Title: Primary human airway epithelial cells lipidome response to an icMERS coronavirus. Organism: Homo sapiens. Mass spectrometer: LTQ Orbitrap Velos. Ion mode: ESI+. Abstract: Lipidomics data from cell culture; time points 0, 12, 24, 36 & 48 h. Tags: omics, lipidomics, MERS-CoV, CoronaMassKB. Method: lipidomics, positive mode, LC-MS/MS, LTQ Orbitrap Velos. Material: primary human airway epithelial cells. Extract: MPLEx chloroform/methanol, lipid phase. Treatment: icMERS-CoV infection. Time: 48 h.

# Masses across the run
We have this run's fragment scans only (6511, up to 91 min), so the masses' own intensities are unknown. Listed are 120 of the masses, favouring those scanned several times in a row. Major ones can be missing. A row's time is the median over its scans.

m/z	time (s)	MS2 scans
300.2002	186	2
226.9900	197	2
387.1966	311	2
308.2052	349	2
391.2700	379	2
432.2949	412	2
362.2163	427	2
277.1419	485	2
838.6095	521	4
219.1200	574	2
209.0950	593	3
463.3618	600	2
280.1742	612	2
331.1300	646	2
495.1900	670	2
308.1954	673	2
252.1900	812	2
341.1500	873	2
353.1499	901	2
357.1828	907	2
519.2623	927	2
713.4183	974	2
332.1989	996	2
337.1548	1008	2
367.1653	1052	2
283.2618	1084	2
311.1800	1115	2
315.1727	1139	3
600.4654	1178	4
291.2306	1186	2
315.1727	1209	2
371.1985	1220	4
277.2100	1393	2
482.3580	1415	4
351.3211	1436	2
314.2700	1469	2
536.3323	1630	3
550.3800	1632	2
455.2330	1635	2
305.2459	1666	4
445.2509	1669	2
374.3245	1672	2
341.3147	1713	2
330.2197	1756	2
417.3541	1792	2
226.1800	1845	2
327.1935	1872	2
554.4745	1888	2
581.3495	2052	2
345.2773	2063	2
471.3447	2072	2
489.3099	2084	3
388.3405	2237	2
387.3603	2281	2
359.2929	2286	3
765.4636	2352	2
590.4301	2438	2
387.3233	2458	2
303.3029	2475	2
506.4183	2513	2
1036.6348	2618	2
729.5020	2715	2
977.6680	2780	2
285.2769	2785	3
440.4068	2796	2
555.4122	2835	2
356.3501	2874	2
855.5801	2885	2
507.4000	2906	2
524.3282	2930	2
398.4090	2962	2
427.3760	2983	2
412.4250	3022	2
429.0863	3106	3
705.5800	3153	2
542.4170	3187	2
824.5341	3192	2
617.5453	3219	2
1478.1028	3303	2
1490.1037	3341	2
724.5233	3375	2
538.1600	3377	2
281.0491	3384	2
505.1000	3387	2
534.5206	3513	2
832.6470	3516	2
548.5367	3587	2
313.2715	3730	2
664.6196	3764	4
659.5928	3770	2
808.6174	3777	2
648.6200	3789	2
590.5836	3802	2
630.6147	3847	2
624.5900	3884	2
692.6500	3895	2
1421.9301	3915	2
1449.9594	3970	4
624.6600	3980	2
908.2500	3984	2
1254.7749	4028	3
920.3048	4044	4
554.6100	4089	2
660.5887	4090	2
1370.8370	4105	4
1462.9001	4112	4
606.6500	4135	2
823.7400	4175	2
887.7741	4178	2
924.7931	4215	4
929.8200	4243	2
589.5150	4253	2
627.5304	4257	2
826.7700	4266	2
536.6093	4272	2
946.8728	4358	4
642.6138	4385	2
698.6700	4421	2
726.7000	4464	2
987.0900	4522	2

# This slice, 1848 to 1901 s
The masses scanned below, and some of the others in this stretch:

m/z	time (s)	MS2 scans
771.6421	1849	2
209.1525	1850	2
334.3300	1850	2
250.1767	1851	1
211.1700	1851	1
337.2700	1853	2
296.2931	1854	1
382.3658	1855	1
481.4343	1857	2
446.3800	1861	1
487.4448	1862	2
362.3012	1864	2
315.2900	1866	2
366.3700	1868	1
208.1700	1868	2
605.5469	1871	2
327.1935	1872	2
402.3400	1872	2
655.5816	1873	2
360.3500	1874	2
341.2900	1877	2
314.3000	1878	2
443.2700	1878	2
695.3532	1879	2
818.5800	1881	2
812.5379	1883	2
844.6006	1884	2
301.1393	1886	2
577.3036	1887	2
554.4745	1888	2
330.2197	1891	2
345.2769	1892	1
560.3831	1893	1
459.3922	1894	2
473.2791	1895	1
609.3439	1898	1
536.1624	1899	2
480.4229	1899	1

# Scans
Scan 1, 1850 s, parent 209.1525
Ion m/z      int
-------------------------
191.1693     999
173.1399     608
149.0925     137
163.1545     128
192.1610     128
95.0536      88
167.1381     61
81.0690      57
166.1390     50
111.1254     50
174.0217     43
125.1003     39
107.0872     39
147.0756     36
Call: Ion formula C13H21O2+; adduct and structure open. Another ion of the same compound would help confirm this. Much of the strong signal is not assigned to this ion.

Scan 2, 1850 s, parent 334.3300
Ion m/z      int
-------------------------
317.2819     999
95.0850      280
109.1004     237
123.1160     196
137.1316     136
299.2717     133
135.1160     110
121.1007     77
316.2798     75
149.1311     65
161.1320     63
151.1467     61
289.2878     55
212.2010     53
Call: By mass alone: 123.1160 C9H15+, 121.1007 C9H13+, 109.1004 C8H13+, 95.0850 C7H11+.

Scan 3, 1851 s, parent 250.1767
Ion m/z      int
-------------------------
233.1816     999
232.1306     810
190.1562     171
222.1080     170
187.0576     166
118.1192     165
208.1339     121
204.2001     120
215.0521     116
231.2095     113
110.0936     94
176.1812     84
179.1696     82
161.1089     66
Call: Ion formula C13H25NNaO2+; adduct and structure open. Another ion of the same compound would help confirm this. Much of the strong signal is not assigned to this ion.

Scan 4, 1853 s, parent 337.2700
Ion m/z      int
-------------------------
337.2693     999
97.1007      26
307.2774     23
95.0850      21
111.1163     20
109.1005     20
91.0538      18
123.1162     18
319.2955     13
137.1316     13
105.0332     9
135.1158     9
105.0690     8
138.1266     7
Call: By mass alone: 137.1316 C10H17+, 135.1158 C10H15+, 123.1162 C9H15+, 111.1163 C8H15+, 109.1005 C8H13+, 105.0690 C8H9+, 97.1007 C7H13+, 95.0850 C7H11+, 91.0538 C7H7+.

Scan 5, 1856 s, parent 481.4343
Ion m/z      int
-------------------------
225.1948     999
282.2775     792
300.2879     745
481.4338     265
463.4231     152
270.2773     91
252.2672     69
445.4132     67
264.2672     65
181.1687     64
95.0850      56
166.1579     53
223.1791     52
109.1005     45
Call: Formula C29H56N2O3 ([M+H]+), rings plus double bonds: 3. No structure assigned.
Peak formulas, by exact mass:
  481.4338 C29H57N2O3+ (precursor)
  463.4231 C29H55N2O2+ (loss of H2O)
  445.4132 C29H53N2O+ (loss of 2 H2O)
  300.2879 C18H38NO2+
  282.2775 C18H36NO+
  270.2773 C17H36NO+
  264.2672 C18H34N+
  252.2672 C17H34N+
  225.1948 C13H25N2O+
  223.1791 C13H23N2O+
  181.1687 C11H21N2+
  166.1579 C11H20N+
  109.1005 C8H13+
  95.0850 C7H11+

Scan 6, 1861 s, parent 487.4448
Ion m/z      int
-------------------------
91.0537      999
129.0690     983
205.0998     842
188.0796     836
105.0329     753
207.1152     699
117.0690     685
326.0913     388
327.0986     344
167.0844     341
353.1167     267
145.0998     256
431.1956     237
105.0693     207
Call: By mass alone: 145.0998 C11H13+, 129.0690 C10H9+, 117.0690 C9H9+, 105.0693 C8H9+, 91.0537 C7H7+.

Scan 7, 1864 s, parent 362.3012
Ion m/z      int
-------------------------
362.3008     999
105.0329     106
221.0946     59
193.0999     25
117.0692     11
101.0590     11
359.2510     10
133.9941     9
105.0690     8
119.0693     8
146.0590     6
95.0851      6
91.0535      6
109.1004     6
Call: By mass alone: 119.0693 C5H11O3+, 117.0692 C9H9+, 109.1004 C8H13+, 105.0690 C8H9+, 95.0851 C7H11+, 91.0535 C7H7+.

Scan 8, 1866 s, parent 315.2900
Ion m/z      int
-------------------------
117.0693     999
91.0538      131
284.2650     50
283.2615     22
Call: By mass alone: 91.0538 C7H7+.

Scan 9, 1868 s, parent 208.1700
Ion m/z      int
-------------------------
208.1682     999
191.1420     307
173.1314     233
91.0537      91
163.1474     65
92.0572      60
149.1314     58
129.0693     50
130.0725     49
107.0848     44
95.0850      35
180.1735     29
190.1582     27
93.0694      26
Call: Ion formula C13H22NO+; adduct and structure open.
Peak formulas, by exact mass:
  208.1682 C13H22NO+ (precursor)
  191.1420 C13H19O+ (loss of NH3)
  190.1582 C13H20N+ (loss of H2O)
  180.1735 C12H22N+ (loss of CO)
  173.1314 C13H17+ (loss of H2O + NH3)
  163.1474 C12H19+ (loss of CH3NO)
  149.1314 C11H17+ (loss of C2H5NO)
  107.0848 C8H11+
  95.0850 C7H11+
  93.0694 C7H9+
  91.0537 C7H7+

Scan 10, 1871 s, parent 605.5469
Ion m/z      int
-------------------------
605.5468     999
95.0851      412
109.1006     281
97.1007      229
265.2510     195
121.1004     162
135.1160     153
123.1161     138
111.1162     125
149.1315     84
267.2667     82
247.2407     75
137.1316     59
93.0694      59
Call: Likely formula C39H74O5 ([M+H-H2O]+, ion C39H73O4+). Class: Glycerolipids.
Peak formulas, by exact mass:
  605.5468 C39H73O4+ (precursor)
  267.2667 C18H35O+
  265.2510 C18H33O+
  247.2407 C18H31+
  149.1315 C11H17+
  137.1316 C10H17+
  135.1160 C10H15+
  123.1161 C9H15+
  121.1004 C9H13+
  111.1162 C8H15+
  109.1006 C8H13+
  97.1007 C7H13+
  95.0851 C7H11+
  93.0694 C7H9+

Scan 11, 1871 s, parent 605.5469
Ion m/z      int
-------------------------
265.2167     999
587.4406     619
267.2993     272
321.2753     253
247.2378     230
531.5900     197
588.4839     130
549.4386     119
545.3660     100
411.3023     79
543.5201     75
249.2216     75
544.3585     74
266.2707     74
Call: Ion formula probably C39H73O4+.

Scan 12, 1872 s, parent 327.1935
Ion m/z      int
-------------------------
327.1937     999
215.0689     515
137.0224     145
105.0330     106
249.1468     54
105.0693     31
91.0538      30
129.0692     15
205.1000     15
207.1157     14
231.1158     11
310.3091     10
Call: Ion formula C21H27O3+; adduct and structure open.
Peak formulas, by exact mass:
  327.1937 C21H27O3+ (precursor)
  249.1468 C15H21O3+ (loss of C6H6)
  215.0689 C13H11O3+
  137.0224 C7H5O3+
  105.0693 C8H9+
  105.0330 C7H5O+
  91.0538 C7H7+

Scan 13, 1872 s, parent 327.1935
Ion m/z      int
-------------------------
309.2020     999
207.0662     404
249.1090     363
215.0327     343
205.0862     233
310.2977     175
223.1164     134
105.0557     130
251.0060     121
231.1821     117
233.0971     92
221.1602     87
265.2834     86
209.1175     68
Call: Ion formula C21H27O3+; adduct and structure open. A better scan would help confirm this. Much of the strong signal is not assigned to this ion.

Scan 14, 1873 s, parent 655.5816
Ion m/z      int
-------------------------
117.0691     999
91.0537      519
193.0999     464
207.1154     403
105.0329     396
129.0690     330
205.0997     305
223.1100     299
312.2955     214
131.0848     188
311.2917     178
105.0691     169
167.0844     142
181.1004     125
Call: Candidate ion formulas, none certain: C40H79O6+, score 0.72. If right, neutral C40H78O6, [M+H]+. Assuming C40H79O6+: assigned product ions: 311.2917 C20H39O2+, 181.1004 C14H13+, 167.0844 C13H11+, 131.0848 C10H11+, 129.0690 C10H9+, 117.0691 C9H9+, 105.0691 C8H9+, 105.0329 C7H5O+, 91.0537 C7H7+.

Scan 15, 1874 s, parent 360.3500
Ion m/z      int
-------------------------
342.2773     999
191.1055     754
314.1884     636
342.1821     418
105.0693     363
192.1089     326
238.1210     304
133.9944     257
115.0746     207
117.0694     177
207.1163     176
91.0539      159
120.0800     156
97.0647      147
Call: By mass alone: 120.0800 C8H10N+, 117.0694 C9H9+, 105.0693 C8H9+, 97.0647 C6H9O+, 91.0539 C7H7+.

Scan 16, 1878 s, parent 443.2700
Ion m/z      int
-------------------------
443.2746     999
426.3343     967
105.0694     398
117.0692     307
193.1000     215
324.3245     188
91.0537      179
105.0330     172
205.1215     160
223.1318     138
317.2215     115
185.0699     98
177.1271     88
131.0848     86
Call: By mass alone: 131.0848 C10H11+, 117.0692 C9H9+, 105.0694 C8H9+, 91.0537 C7H7+.

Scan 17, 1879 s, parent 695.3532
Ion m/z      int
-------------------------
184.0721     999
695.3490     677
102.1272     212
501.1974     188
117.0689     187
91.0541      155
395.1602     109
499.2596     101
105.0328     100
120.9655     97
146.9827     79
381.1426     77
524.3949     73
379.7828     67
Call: By mass alone: 117.0689 C9H9+, 102.1272 C6H16N+, 91.0541 C7H7+.

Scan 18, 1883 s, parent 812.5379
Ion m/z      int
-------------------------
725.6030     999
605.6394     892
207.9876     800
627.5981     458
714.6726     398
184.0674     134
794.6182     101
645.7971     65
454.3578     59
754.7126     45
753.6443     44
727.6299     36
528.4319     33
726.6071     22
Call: Ion formula probably C44H79NO10P+. Much of the strong signal is not assigned to this ion.

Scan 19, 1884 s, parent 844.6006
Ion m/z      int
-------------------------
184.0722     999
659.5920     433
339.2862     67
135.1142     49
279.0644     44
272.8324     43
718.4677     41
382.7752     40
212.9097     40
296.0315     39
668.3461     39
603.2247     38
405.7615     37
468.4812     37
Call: PS 40:2, C46H86NO10P, [M+H]+; phosphatidylserine by its class-specific fragments.
Peak formulas, by exact mass:
  659.5920 C43H79O4+
  339.2862 C21H39O3+
  279.0644 C17H11O4+

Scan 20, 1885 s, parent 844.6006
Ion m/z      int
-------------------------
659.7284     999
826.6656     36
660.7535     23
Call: Ion formula C46H87NO10P+; adduct and structure open. A better scan would help confirm this. Much of the strong signal is not assigned to this ion.

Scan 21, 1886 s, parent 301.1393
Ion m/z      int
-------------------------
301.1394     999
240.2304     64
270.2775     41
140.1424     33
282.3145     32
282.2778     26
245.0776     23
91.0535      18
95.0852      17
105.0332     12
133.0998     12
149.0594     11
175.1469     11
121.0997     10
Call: Ion formula probably C16H22NaO4+. A better scan would help confirm this.

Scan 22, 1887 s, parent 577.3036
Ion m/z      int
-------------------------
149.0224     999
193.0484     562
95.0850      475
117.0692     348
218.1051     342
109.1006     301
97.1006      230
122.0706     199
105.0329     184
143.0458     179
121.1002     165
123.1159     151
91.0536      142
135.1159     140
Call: By mass alone: 135.1159 C10H15+, 123.1159 C9H15+, 121.1002 C9H13+, 117.0692 C9H9+, 109.1006 C8H13+, 97.1006 C7H13+, 95.0850 C7H11+, 91.0536 C7H7+.

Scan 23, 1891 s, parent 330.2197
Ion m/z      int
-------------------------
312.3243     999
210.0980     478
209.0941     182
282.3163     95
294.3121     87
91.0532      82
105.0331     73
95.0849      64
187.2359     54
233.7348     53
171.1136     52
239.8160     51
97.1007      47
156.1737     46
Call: By mass alone: 95.0849 C7H11+, 91.0532 C7H7+.

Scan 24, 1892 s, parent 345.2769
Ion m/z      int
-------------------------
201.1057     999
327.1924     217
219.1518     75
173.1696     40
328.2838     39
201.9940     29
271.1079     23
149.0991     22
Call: Ion formula probably C23H37O2+. A better scan would help confirm this. Much of the strong signal is not assigned to this ion.

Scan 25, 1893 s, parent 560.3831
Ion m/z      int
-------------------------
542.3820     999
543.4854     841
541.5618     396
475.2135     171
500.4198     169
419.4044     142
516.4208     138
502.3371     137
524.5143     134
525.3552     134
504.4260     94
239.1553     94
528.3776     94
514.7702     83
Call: Ion formula probably C34H55ClNO3+.

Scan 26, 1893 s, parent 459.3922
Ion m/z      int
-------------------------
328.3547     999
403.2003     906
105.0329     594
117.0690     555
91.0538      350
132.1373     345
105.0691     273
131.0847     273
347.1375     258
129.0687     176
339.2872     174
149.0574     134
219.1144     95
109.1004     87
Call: By mass alone: 132.1373 C7H18NO+, 131.0847 C10H11+, 129.0687 C10H9+, 117.0690 C9H9+, 109.1004 C8H13+, 105.0691 C8H9+, 91.0538 C7H7+.

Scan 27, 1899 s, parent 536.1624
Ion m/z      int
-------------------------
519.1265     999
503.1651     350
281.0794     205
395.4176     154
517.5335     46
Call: Likely siloxane background ion. A better scan would help confirm this.

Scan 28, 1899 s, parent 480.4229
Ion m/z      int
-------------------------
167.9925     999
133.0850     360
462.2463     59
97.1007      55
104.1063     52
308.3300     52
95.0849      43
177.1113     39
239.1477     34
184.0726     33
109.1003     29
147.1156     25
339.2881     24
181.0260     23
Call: Likely formula C26H54O6 ([M+NH4]+, ion C26H58NO6+).

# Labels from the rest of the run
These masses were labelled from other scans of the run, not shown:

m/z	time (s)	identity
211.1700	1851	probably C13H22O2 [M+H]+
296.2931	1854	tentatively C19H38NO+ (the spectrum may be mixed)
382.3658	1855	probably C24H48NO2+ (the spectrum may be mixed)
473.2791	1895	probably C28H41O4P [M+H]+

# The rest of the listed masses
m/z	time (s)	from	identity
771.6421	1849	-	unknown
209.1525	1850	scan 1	probably C13H21O2+ (the spectrum may be mixed)
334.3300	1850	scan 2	unknown
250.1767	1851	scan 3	probably C13H25NNaO2+ (the spectrum may be mixed)
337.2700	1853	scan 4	unknown
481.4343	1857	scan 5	probably C29H56N2O3 [M+H]+
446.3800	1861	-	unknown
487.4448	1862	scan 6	unknown
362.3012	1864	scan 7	unknown
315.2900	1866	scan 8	unknown
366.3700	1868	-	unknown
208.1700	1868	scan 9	C13H22NO+
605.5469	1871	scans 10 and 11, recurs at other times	probably C39H74O5 [M+H-H2O]+ (perhaps background, or a peak's tail)
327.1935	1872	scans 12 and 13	C21H27O3+
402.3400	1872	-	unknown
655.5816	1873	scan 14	unknown
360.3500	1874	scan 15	unknown
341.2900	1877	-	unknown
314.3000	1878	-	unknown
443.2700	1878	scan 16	unknown
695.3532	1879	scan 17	unknown
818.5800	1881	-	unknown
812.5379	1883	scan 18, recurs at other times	tentatively C44H79NO10P+ (the spectrum may be mixed) (perhaps background, or a peak's tail)
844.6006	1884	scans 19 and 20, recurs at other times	PS 40:2, C46H86NO10P [M+H]+ (perhaps background, or a peak's tail)
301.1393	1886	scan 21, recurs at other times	tentatively C16H22NaO4+ (perhaps background, or a peak's tail)
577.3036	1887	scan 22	unknown
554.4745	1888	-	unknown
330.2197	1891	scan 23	unknown
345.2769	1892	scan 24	tentatively C23H37O2+ (the spectrum may be mixed)
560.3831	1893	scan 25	tentatively C34H55ClNO3+
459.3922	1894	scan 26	unknown
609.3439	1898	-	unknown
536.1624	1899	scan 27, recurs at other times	probably a siloxane background ion (perhaps background, or a peak's tail)
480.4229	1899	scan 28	probably C26H54O6 [M+NH4]+